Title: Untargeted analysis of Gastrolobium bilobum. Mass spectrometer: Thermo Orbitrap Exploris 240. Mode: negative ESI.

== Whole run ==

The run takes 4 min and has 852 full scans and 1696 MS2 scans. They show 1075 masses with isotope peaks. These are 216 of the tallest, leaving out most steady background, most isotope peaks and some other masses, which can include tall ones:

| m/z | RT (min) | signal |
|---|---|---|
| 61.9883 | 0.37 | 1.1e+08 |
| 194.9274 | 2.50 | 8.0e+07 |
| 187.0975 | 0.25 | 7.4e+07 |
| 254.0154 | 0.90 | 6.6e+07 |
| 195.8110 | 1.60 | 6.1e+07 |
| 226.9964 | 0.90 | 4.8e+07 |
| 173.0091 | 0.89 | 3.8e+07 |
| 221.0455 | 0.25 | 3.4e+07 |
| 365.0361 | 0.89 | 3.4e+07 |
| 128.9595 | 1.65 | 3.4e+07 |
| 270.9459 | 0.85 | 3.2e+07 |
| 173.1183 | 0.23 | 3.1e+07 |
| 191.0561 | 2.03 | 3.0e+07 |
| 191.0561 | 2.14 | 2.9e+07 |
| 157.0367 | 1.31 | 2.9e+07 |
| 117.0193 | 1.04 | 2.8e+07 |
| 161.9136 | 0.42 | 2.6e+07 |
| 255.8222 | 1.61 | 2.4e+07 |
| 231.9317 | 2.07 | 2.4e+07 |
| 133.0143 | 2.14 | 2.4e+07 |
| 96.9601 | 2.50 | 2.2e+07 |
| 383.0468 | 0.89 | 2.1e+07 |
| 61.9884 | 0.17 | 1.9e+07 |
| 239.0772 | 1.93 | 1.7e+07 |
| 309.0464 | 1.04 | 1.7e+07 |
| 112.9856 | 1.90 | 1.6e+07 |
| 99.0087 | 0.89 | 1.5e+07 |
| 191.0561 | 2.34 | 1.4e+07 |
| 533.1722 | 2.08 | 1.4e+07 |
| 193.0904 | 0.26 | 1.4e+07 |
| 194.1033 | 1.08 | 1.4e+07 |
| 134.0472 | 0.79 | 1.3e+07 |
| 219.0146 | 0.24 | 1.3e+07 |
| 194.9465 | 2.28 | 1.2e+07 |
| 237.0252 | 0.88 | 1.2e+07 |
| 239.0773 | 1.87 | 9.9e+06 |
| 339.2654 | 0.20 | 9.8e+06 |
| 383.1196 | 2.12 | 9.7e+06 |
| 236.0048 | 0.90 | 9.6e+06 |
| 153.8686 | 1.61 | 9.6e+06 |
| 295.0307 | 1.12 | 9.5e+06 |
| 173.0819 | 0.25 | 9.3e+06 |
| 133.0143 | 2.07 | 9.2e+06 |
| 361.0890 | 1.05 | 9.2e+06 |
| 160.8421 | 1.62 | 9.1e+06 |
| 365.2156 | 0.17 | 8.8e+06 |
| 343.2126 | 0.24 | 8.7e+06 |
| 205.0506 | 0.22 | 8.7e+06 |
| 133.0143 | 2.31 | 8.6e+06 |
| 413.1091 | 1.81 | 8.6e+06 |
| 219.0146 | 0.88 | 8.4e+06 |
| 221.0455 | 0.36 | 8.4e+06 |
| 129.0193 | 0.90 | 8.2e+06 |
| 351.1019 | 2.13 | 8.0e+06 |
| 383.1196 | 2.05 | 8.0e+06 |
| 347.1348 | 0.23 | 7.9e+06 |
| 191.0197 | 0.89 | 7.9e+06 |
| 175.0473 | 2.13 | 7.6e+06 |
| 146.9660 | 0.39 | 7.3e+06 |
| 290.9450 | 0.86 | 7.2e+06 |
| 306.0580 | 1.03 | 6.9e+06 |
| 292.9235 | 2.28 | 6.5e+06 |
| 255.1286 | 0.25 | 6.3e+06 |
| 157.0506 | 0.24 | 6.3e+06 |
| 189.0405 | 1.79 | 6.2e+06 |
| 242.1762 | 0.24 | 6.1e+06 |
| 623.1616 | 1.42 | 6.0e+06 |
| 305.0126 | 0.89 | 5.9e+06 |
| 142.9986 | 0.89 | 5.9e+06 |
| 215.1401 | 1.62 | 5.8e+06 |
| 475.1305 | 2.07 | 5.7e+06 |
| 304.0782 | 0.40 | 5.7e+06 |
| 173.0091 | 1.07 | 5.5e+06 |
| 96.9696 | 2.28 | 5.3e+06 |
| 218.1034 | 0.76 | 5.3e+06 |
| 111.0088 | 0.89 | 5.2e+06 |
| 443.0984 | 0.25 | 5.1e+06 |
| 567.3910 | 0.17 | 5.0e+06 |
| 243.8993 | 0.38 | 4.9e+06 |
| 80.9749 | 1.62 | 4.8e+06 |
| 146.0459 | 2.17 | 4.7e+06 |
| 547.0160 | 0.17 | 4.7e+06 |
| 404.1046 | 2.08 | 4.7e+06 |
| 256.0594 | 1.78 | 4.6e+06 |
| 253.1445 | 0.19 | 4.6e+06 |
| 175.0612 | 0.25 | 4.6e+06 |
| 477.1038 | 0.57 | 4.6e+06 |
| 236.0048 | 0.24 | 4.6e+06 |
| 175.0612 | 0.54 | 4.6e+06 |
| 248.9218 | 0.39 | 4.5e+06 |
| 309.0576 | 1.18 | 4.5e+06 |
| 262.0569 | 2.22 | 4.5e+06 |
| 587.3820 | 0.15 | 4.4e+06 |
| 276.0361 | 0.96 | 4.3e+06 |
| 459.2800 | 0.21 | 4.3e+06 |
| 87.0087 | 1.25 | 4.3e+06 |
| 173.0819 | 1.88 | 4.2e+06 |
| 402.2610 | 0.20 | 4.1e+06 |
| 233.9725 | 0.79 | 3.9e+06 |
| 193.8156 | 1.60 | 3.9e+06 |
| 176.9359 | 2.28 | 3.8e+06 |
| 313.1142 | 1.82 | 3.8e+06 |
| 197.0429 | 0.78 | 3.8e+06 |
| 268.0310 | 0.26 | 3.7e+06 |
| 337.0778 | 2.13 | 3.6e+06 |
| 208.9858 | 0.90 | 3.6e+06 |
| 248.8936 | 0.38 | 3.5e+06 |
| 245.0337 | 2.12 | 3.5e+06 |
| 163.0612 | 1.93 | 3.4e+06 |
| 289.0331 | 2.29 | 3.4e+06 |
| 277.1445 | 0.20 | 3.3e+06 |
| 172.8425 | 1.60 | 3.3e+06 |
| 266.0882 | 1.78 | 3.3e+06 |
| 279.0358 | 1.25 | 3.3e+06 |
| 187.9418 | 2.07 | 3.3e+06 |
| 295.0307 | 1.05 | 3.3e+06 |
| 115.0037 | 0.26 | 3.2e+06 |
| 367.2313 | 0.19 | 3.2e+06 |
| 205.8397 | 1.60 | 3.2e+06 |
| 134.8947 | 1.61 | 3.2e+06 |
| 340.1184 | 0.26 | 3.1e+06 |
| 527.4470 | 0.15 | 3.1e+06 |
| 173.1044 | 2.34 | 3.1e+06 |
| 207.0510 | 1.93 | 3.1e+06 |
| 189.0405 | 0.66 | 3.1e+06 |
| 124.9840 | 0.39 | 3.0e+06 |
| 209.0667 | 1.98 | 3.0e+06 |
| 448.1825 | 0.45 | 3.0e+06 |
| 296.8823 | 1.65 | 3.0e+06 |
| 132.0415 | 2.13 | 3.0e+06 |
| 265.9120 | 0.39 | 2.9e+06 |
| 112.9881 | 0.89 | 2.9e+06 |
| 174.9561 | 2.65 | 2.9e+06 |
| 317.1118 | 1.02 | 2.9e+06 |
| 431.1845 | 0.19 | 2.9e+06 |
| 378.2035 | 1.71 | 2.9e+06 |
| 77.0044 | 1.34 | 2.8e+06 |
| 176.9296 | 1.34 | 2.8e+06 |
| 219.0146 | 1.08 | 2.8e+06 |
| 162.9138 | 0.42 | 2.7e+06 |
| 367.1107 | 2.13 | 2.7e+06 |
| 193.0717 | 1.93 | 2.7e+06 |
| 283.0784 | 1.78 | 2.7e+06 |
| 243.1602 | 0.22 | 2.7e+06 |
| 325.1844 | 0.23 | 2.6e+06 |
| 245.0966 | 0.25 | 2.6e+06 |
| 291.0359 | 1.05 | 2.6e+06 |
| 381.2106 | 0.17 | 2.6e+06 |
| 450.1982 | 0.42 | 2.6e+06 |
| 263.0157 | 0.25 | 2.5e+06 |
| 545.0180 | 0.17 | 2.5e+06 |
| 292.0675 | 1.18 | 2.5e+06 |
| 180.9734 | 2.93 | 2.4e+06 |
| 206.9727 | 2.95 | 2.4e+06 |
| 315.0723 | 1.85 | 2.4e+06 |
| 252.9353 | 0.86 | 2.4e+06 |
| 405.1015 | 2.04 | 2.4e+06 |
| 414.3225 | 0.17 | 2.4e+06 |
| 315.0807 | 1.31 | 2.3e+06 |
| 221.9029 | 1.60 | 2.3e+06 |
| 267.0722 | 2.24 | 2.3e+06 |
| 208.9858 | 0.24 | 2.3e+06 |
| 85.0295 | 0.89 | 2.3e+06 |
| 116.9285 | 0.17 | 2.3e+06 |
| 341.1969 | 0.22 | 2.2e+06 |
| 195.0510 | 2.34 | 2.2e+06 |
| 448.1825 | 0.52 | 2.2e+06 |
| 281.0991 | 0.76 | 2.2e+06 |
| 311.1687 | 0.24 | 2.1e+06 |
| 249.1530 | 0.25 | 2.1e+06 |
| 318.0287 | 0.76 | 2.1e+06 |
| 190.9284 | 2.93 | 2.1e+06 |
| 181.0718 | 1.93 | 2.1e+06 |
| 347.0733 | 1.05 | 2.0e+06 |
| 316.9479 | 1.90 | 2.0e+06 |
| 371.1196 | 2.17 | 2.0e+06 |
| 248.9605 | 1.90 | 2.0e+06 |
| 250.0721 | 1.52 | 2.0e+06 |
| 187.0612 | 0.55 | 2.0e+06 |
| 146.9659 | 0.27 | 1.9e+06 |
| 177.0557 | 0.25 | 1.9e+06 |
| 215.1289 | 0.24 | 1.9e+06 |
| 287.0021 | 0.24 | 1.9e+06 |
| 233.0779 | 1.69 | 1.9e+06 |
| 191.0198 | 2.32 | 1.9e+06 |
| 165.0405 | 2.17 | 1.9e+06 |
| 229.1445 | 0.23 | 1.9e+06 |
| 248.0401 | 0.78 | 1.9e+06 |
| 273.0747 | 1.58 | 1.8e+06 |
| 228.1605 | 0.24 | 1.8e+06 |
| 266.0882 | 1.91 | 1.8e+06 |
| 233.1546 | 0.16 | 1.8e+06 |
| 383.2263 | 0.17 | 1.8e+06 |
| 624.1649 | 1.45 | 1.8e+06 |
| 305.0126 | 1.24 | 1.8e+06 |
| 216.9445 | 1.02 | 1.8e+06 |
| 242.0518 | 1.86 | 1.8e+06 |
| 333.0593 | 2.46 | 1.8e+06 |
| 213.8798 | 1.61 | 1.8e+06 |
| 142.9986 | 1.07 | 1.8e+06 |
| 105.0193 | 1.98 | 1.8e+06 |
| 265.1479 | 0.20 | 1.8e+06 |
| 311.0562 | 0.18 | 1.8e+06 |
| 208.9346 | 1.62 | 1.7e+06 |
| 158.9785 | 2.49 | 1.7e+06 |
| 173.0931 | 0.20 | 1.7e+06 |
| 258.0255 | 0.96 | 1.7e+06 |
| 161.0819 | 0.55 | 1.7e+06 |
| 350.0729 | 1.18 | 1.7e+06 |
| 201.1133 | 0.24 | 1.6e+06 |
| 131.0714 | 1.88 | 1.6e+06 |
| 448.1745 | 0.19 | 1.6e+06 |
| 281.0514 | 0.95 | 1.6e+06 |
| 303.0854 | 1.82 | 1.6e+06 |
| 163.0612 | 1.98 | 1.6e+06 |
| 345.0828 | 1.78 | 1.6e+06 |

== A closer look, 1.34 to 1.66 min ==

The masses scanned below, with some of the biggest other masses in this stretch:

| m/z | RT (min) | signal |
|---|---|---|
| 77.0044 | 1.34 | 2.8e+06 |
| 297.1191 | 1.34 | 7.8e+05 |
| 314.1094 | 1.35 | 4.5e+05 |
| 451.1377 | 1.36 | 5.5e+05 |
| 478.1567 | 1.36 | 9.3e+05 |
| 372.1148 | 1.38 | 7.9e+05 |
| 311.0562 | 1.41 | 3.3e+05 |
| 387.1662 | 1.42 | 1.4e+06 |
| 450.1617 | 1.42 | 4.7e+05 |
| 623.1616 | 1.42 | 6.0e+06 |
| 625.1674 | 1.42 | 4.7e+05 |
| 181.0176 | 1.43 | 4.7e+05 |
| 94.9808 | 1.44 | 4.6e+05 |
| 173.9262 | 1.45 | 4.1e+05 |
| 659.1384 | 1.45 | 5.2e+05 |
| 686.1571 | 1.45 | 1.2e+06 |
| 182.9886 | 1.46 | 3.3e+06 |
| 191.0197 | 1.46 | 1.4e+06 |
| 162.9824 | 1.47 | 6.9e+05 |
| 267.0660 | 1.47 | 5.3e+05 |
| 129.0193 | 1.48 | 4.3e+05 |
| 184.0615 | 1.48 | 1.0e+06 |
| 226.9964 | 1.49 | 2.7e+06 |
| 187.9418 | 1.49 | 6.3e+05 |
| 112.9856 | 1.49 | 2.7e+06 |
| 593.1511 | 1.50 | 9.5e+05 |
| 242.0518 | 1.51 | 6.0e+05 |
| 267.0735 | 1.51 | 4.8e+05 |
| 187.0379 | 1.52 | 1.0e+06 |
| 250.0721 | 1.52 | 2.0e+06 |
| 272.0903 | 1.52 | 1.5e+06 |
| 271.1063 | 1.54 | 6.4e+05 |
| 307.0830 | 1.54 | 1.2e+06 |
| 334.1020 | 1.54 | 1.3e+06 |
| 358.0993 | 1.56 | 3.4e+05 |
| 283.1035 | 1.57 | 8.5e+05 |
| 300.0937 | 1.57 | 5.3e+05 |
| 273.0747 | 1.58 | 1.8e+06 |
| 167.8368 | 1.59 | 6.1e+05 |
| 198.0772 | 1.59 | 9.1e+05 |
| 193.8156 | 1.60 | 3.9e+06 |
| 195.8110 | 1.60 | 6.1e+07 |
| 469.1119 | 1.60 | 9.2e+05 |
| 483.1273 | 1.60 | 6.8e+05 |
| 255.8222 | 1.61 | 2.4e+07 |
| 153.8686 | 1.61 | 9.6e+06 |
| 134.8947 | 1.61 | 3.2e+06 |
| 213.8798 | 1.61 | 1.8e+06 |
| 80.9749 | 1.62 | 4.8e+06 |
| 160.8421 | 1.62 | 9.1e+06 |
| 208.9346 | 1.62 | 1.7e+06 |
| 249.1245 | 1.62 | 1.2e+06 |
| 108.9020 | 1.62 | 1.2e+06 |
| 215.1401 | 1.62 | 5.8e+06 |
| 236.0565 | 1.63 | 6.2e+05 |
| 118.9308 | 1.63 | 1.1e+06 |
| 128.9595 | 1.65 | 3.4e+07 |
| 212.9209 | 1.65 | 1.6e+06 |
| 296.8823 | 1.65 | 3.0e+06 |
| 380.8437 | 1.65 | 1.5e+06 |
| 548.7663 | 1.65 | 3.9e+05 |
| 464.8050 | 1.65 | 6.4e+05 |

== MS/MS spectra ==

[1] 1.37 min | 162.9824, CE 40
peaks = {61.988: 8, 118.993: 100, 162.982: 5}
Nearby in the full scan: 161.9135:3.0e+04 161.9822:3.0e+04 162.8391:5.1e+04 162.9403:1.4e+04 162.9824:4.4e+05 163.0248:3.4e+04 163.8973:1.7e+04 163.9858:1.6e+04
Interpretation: C3HF5O2, seen as [M-H]-; assigned to PFPrA, O=C(O)C(F)(F)C(F)(F)F.
Peak assignments:
118.993 C2F5-
162.982 C3F5O2- precursor
Possible structures for C3HF5O2 [M-H]- (probability):
PFPrA, O=C(O)C(F)(F)C(F)(F)F: 0.93
something else: 0.07

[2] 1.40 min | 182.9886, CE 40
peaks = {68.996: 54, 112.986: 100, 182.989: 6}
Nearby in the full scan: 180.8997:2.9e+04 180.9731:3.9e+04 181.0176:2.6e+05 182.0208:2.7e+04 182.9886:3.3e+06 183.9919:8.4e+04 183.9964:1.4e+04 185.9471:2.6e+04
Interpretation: The ion is C3HF6O2-.
Peak assignments:
68.996 CF3-
112.986 C2F3O2-
182.989 C3HF6O2- precursor

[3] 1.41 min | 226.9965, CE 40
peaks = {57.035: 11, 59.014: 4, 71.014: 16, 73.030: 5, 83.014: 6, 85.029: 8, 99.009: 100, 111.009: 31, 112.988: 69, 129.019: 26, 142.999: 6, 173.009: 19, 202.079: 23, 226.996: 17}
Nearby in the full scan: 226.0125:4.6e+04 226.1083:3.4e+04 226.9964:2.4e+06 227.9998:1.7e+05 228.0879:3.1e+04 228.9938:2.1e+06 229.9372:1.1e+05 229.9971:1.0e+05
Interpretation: C6H8ClO7-; most likely C6H9ClO7 as [M-H]-. No structure assigned.
Peak assignments:
57.035 C3H5O-
59.014 C2H3O2-
71.014 C3H3O2-
73.030 C3H5O2-
83.014 C4H3O2-
85.029 C4H5O2-
99.009 C4H3O3-
111.009 C5H3O3-
112.988 C4HO4-
129.019 C5H5O4-
142.999 C5H3O5-
173.009 C6H5O6-
226.996 C6H8ClO7- precursor
Possible structures (probability):
O=C1OC(C(O)CO)C2(O)OC12O as [M+Cl]-: 0.08
5-[(1S)-1,2-dihydroxyethyl]-4-hydroperoxyoxolane-2,3-dione, O=C1OC(C(O)CO)C(OO)C1=O as [M+Cl]-: 0.07
5-[(1S)-1,2-dihydroxyethyl]-3,3-dihydroxyoxolane-2,4-dione, O=C1OC(C(O)CO)C(=O)C1(O)O as [M+Cl]-: 0.06
O=C(O)C(O)C(O)C(Cl)C(O)C(=O)O as [M-H]- (in silico): 0.04
something else: 0.75

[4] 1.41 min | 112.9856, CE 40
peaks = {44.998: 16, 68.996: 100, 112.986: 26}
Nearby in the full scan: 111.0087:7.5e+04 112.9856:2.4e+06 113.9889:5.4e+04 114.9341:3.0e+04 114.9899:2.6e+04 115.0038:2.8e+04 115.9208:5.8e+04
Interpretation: The ion is C2F3O2-. Likely class: Carboxylic acids and derivatives. Possibly formed in the source.
Peak assignments:
68.996 CF3-
112.986 C2F3O2- precursor

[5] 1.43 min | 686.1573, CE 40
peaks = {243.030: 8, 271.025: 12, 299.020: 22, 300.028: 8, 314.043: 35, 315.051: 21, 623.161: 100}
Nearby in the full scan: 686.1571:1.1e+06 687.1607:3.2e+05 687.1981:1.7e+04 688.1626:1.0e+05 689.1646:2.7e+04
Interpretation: Level 4: C28H33NO19 | [M-H]-.
Peak assignments:
243.030 C13H7O5-
314.043 C16H10O7-•
315.051 C16H11O7-

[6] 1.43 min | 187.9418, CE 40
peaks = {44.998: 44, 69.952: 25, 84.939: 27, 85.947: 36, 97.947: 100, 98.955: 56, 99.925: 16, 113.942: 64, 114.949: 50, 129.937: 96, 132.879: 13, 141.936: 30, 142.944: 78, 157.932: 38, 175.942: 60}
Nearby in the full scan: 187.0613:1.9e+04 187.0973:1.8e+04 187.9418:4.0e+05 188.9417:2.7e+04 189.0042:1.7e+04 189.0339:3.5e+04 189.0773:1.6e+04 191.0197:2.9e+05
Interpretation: Reads as inorganic or metal-containing ion.

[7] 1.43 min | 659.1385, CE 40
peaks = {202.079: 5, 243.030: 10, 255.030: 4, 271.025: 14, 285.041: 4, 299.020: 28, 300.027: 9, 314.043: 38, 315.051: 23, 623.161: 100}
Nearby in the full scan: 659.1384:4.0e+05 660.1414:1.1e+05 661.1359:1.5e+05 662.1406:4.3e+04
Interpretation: Neutral formula C28H32O16 ([M+Cl]-); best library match isorhamnetin-3-O-rutinoside, SMILES COc1cc(-c2oc3cc(O)cc(O)c3c(=O)c2OC2OC(COC3OC(C)C(O)C(O)C3O)C(O)C(O)C2O)ccc1O. Regioisomers cannot be ruled out by MS2. (Phenylpropanoids and polyketides / Flavonoids).
Peak assignments:
243.030 C13H7O5-
285.041 C15H9O6-
314.043 C16H10O7-•
315.051 C16H11O7-
623.161 C28H31O16-

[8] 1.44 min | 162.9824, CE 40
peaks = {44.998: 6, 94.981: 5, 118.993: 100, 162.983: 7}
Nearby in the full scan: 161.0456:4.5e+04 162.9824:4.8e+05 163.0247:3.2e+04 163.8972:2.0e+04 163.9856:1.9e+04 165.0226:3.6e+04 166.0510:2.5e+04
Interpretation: [M-H]- of C3HF5O2, probably PFPrA, O=C(O)C(F)(F)C(F)(F)F. Likely class: Alkyl halides.
Peak assignments:
118.993 C2F5-
162.983 C3F5O2- precursor
Possible structures for C3HF5O2 [M-H]- (probability):
PFPrA, O=C(O)C(F)(F)C(F)(F)F: 0.80
something else: 0.20

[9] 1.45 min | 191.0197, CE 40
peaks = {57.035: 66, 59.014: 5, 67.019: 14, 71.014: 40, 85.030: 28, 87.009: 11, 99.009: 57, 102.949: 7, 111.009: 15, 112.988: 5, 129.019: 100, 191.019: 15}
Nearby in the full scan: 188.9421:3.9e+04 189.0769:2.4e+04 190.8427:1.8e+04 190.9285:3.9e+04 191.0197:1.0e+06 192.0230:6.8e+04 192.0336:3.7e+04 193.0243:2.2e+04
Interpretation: The ion is C6H7O7-.
Peak assignments:
57.035 C3H5O-
59.014 C2H3O2-
67.019 C4H3O-
71.014 C3H3O2-
85.030 C4H5O2-
87.009 C3H3O3-
99.009 C4H3O3-
111.009 C5H3O3-
112.988 C4HO4-
129.019 C5H5O4-
191.019 C6H7O7- precursor
Possible structures for C6H8O7 [M-H]- (probability):
Citric acid, O=C(O)CC(O)(CC(=O)O)C(=O)O: 0.43
Isocitric acid, O=C(O)CC(C(=O)O)C(O)C(=O)O: 0.06
Glucaro-1,4-lactone, O=C1OC(C(O)C(=O)O)C(O)C1O: 0.06
something else: 0.45

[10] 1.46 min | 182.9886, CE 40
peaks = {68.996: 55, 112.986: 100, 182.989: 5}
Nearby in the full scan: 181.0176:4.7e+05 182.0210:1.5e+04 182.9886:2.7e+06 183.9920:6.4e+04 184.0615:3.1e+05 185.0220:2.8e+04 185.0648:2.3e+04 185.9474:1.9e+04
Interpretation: The ion is C3HF6O2-.
Peak assignments:
68.996 CF3-
112.986 C2F3O2-
182.989 C3HF6O2- precursor

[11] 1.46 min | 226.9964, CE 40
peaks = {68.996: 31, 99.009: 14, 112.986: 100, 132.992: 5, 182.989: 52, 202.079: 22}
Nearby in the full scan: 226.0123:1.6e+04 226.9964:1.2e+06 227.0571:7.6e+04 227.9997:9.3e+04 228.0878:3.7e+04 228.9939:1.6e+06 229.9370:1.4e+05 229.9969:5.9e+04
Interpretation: Best ion formula, uncertain: C6H8ClO7-. This scan alone may not settle the call. Much of the strong signal is not assigned to this ion.

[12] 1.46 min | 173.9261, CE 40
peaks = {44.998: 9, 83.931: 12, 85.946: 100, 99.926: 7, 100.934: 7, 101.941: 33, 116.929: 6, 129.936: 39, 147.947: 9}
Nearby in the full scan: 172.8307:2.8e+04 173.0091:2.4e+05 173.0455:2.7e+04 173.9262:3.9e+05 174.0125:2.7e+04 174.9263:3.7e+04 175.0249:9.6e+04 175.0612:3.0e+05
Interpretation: Reads as inorganic or metal-containing ion.

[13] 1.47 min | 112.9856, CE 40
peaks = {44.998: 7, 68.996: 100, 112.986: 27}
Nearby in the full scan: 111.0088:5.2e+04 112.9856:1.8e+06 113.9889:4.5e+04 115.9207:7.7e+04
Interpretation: The ion is C2F3O2-. Likely class: Carboxylic acids and derivatives. Possibly formed in the source.
Peak assignments:
68.996 CF3-
112.986 C2F3O2- precursor

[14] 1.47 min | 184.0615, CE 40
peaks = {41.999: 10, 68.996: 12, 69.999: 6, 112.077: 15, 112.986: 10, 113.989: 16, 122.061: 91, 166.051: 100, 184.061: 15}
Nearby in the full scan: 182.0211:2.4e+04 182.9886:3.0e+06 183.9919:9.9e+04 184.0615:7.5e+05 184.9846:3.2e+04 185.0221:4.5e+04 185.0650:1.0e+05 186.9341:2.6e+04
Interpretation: C8H10NO4-; most likely C8H11NO4 as [M-H]-. No structure assigned.
Peak assignments:
41.999 CNO-
112.077 C6H10NO-
122.061 C7H8NO-
166.051 C8H8NO3-
184.061 C8H10NO4- precursor
Possible structures for C8H11NO4 [M-H]- (probability):
2-carbamoyl-5-hydroxycyclohex-3-ene-1-carboxylic acid, NC(=O)C1C=CC(O)CC1C(=O)O: 0.07
NC(CC(C=C=O)=CCO)C(=O)O (in silico): 0.06
something else: 0.87

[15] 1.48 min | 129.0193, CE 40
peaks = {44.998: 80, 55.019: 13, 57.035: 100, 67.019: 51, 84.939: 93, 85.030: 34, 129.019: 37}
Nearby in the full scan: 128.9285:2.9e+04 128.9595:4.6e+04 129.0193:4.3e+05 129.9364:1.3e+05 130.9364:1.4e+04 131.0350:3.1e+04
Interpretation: C5H5O4-; most likely C5H6O4 as [M-H]-. No structure assigned.
Peak assignments:
44.998 CHO2-
55.019 C3H3O-
57.035 C3H5O-
67.019 C4H3O-
85.030 C4H5O2-
129.019 C5H5O4- precursor
Possible structures for C5H6O4 [M-H]- (probability):
O=C(O)C(O)=CC=CO (in silico): 0.14
4-formyloxybut-2-enoic acid, O=COCC=CC(=O)O: 0.09
O=C1CCC(C(=O)O)O1: 0.04
5-hydroxy-5-(hydroxymethyl)furan-2-one, O=C1C=CC(O)(CO)O1: 0.03
something else: 0.70

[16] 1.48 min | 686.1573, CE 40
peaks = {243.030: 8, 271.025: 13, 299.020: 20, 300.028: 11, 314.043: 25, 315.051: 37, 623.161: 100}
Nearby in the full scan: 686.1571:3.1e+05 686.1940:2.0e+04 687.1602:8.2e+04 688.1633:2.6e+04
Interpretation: Comes out with scan 7, and together they fit one molecule, C28H32O16, as [M+Cl]- there and [M+NO3]- here. That would make the ion C28H32NO19-.
Peak assignments:
243.030 C13H7O5-
300.028 C15H8O7-•
314.043 C16H10O7-•
315.051 C16H11O7-

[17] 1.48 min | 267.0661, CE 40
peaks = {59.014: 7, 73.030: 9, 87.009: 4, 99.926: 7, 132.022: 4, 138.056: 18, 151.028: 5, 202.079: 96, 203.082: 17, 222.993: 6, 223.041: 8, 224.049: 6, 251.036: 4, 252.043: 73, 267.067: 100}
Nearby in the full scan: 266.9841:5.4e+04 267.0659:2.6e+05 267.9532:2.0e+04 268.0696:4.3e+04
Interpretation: The ion is C16H11O4-.

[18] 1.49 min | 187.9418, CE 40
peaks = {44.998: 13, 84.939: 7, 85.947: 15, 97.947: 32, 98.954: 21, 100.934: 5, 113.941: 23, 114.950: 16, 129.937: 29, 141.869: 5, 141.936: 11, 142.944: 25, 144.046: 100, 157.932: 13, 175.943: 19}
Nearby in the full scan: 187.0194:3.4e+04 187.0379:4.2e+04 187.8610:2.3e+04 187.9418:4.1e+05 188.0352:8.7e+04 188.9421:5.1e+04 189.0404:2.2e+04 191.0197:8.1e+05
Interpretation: Reads as inorganic or metal-containing ion.

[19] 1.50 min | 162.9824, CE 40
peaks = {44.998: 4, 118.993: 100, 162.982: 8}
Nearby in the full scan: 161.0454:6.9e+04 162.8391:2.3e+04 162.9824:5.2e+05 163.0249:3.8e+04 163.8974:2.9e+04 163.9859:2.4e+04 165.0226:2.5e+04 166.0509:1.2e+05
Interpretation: [M-H]- of C3HF5O2, probably PFPrA, O=C(O)C(F)(F)C(F)(F)F. This scan alone may not settle the call.
Peak assignments:
118.993 C2F5-
162.982 C3F5O2- precursor
Possible structures for C3HF5O2 [M-H]- (probability):
PFPrA, O=C(O)C(F)(F)C(F)(F)F: 0.87
something else: 0.13

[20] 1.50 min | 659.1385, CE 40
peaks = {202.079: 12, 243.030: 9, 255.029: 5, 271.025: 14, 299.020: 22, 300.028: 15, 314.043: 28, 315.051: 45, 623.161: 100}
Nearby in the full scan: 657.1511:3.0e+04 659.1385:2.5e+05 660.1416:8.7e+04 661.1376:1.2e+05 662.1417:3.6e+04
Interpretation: Level 2: isorhamnetin-3-O-rutinoside | C28H32O16 | [M+Cl]- | COc1cc(-c2oc3cc(O)cc(O)c3c(=O)c2OC2OC(COC3OC(C)C(O)C(O)C3O)C(O)C(O)C2O)ccc1O Isomers are not excluded. Compound class: Flavonoids.
Peak assignments:
243.030 C13H7O5-
300.028 C15H8O7-•
314.043 C16H10O7-•
315.051 C16H11O7-
623.161 C28H31O16-

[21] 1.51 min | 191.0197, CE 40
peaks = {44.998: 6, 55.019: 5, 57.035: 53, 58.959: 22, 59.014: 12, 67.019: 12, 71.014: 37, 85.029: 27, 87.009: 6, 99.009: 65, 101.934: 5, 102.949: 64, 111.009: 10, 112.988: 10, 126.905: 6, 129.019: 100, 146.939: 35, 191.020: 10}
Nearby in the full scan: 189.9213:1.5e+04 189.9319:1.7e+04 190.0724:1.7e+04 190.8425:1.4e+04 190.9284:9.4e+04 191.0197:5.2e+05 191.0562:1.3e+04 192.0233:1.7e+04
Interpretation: The ion is C6H7O7-.
Peak assignments:
44.998 CHO2-
55.019 C3H3O-
57.035 C3H5O-
59.014 C2H3O2-
67.019 C4H3O-
71.014 C3H3O2-
85.029 C4H5O2-
87.009 C3H3O3-
99.009 C4H3O3-
111.009 C5H3O3-
112.988 C4HO4-
129.019 C5H5O4-
191.020 C6H7O7- precursor
Possible structures for C6H8O7 [M-H]- (probability):
Citric acid, O=C(O)CC(O)(CC(=O)O)C(=O)O: 0.42
Isocitric acid, O=C(O)CC(C(=O)O)C(O)C(=O)O: 0.06
Glucaro-1,4-lactone, O=C1OC(C(O)C(=O)O)C(O)C1O: 0.06
something else: 0.46

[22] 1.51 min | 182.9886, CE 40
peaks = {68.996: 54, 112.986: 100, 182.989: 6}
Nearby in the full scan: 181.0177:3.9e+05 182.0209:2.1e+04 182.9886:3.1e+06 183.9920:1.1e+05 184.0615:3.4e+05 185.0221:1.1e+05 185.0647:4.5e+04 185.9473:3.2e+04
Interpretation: Best ion formula, uncertain: C3HF6O2-.
Peak assignments:
68.996 CF3-
112.986 C2F3O2-
182.989 C3HF6O2- precursor

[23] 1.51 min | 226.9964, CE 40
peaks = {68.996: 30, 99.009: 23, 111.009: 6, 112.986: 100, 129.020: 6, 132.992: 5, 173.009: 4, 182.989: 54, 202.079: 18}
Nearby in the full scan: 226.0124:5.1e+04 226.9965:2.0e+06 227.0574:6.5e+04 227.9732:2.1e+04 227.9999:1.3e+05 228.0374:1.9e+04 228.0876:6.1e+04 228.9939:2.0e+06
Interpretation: Best ion formula, uncertain: C6H8ClO7-. This scan alone may not settle the call. Much of the strong signal is not assigned to this ion.

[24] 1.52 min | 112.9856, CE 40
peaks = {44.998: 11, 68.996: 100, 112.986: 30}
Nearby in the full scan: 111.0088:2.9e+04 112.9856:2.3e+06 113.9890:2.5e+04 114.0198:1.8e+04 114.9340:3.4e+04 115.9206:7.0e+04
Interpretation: The ion is C2F3O2-. Likely class: Carboxylic acids and derivatives. Possibly formed in the source.
Peak assignments:
68.996 CF3-
112.986 C2F3O2- precursor

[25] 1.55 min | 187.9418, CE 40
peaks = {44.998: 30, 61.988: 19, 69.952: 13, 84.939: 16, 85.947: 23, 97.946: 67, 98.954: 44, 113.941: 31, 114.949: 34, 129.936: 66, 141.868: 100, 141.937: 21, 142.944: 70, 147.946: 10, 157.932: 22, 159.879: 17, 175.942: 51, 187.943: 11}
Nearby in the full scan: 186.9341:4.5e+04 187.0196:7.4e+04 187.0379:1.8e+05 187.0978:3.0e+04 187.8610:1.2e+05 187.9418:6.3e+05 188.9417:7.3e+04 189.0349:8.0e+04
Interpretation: Reads as inorganic or metal-containing ion.

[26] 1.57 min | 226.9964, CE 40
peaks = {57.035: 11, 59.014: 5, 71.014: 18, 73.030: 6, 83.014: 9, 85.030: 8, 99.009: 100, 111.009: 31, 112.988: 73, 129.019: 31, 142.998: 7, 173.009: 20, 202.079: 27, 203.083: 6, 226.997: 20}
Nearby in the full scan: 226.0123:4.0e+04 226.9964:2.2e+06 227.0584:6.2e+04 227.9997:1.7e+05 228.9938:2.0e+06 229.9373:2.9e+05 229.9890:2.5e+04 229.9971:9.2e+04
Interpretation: C6H8ClO7-; most likely C6H9ClO7 as [M-H]-. No structure assigned.
Peak assignments:
57.035 C3H5O-
59.014 C2H3O2-
71.014 C3H3O2-
73.030 C3H5O2-
83.014 C4H3O2-
85.030 C4H5O2-
99.009 C4H3O3-
111.009 C5H3O3-
112.988 C4HO4-
129.019 C5H5O4-
142.998 C5H3O5-
173.009 C6H5O6-
226.997 C6H8ClO7- precursor
Possible structures (probability):
O=C1OC(C(O)CO)C2(O)OC12O as [M+Cl]-: 0.08
5-[(1S)-1,2-dihydroxyethyl]-4-hydroperoxyoxolane-2,3-dione, O=C1OC(C(O)CO)C(OO)C1=O as [M+Cl]-: 0.07
5-[(1S)-1,2-dihydroxyethyl]-3,3-dihydroxyoxolane-2,4-dione, O=C1OC(C(O)CO)C(=O)C1(O)O as [M+Cl]-: 0.06
O=C(O)C(O)C(O)C(Cl)C(O)C(=O)O as [M-H]- (in silico): 0.04
something else: 0.75

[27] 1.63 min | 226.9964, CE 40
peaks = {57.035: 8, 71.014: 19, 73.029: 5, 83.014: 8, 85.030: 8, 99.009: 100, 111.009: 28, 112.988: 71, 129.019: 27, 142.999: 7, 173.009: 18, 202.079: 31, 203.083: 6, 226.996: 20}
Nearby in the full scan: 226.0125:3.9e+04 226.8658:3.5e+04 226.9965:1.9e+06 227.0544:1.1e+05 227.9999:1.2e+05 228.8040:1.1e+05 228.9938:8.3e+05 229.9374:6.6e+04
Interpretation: C6H8ClO7-; most likely C6H9ClO7 as [M-H]-. No structure assigned.
Peak assignments:
57.035 C3H5O-
71.014 C3H3O2-
73.029 C3H5O2-
83.014 C4H3O2-
85.030 C4H5O2-
99.009 C4H3O3-
111.009 C5H3O3-
112.988 C4HO4-
129.019 C5H5O4-
142.999 C5H3O5-
173.009 C6H5O6-
226.996 C6H8ClO7- precursor
Possible structures (probability):
O=C1OC(C(O)CO)C2(O)OC12O as [M+Cl]-: 0.08
5-[(1S)-1,2-dihydroxyethyl]-4-hydroperoxyoxolane-2,3-dione, O=C1OC(C(O)CO)C(OO)C1=O as [M+Cl]-: 0.07
5-[(1S)-1,2-dihydroxyethyl]-3,3-dihydroxyoxolane-2,4-dione, O=C1OC(C(O)CO)C(=O)C1(O)O as [M+Cl]-: 0.06
O=C(O)C(O)C(O)C(Cl)C(O)C(=O)O as [M-H]- (in silico): 0.04
something else: 0.75

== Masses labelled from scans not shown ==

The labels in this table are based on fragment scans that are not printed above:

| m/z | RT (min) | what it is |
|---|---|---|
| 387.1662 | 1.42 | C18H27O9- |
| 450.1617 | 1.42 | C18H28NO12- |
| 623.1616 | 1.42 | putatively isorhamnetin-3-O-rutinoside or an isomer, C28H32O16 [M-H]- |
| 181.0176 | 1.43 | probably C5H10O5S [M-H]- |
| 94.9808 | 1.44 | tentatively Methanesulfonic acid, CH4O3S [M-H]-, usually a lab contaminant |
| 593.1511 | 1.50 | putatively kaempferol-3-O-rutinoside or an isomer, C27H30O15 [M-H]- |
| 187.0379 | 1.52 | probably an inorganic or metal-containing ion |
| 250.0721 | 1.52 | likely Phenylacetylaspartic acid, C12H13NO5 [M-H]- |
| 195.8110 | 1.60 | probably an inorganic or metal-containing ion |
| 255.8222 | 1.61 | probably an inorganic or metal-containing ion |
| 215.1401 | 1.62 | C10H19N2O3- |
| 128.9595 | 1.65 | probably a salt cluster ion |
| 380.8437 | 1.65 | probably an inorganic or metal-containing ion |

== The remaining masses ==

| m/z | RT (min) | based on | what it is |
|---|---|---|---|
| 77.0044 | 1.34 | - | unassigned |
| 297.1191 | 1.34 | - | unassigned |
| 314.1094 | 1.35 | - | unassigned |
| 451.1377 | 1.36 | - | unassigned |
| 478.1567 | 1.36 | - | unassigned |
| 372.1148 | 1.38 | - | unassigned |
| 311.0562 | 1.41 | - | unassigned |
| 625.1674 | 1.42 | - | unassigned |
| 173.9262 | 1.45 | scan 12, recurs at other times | probably an inorganic or metal-containing ion (perhaps background, or a peak's tail) |
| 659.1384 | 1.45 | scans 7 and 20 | putatively isorhamnetin-3-O-rutinoside or an isomer, C28H32O16 [M+Cl]- |
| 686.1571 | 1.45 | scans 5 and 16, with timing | probably [M+NO3]- of the molecule that gives 659.1384 (putatively isorhamnetin-3-O-rutinoside or an isomer) |
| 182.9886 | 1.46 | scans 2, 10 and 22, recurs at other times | C3HF6O2- (perhaps background, or a peak's tail) |
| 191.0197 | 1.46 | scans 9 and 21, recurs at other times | C6H7O7- (perhaps background, or a peak's tail) |
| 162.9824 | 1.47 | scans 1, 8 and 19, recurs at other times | PFPrA, C3HF5O2 [M-H]- (perhaps background, or a peak's tail) |
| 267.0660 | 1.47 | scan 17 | probably C16H11O4- |
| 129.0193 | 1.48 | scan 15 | probably C5H6O4 [M-H]- |
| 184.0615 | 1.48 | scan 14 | probably C8H11NO4 [M-H]- |
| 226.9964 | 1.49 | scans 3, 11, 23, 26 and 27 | probably C6H9ClO7 [M-H]- |
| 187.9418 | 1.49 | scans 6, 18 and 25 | probably an inorganic or metal-containing ion |
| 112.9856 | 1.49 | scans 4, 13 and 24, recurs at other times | C2F3O2- (perhaps background, or a peak's tail) |
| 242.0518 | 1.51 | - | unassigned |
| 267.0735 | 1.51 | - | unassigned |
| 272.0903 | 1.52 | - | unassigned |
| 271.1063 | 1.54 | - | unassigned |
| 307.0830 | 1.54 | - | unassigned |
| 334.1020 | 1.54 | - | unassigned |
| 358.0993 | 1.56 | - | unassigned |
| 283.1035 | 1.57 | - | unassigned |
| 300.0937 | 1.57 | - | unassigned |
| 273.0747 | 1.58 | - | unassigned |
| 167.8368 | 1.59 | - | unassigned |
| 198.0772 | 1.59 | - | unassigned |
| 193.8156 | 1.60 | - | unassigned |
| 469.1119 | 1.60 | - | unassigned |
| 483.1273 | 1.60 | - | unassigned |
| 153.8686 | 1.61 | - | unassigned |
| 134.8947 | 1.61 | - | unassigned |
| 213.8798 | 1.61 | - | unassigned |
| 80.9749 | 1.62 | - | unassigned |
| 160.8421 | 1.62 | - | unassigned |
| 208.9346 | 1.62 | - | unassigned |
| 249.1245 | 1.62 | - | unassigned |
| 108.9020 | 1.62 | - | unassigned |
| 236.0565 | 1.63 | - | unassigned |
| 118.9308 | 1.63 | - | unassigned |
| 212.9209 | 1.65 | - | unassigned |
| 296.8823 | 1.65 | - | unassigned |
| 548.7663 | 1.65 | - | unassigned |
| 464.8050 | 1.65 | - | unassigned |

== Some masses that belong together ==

- At 1.45 min, 2 masses probably come from one molecule, putatively isorhamnetin-3-O-rutinoside or an isomer (C28H32O16): 659.1384 [M+Cl]- and 686.1571 [M+NO3]-.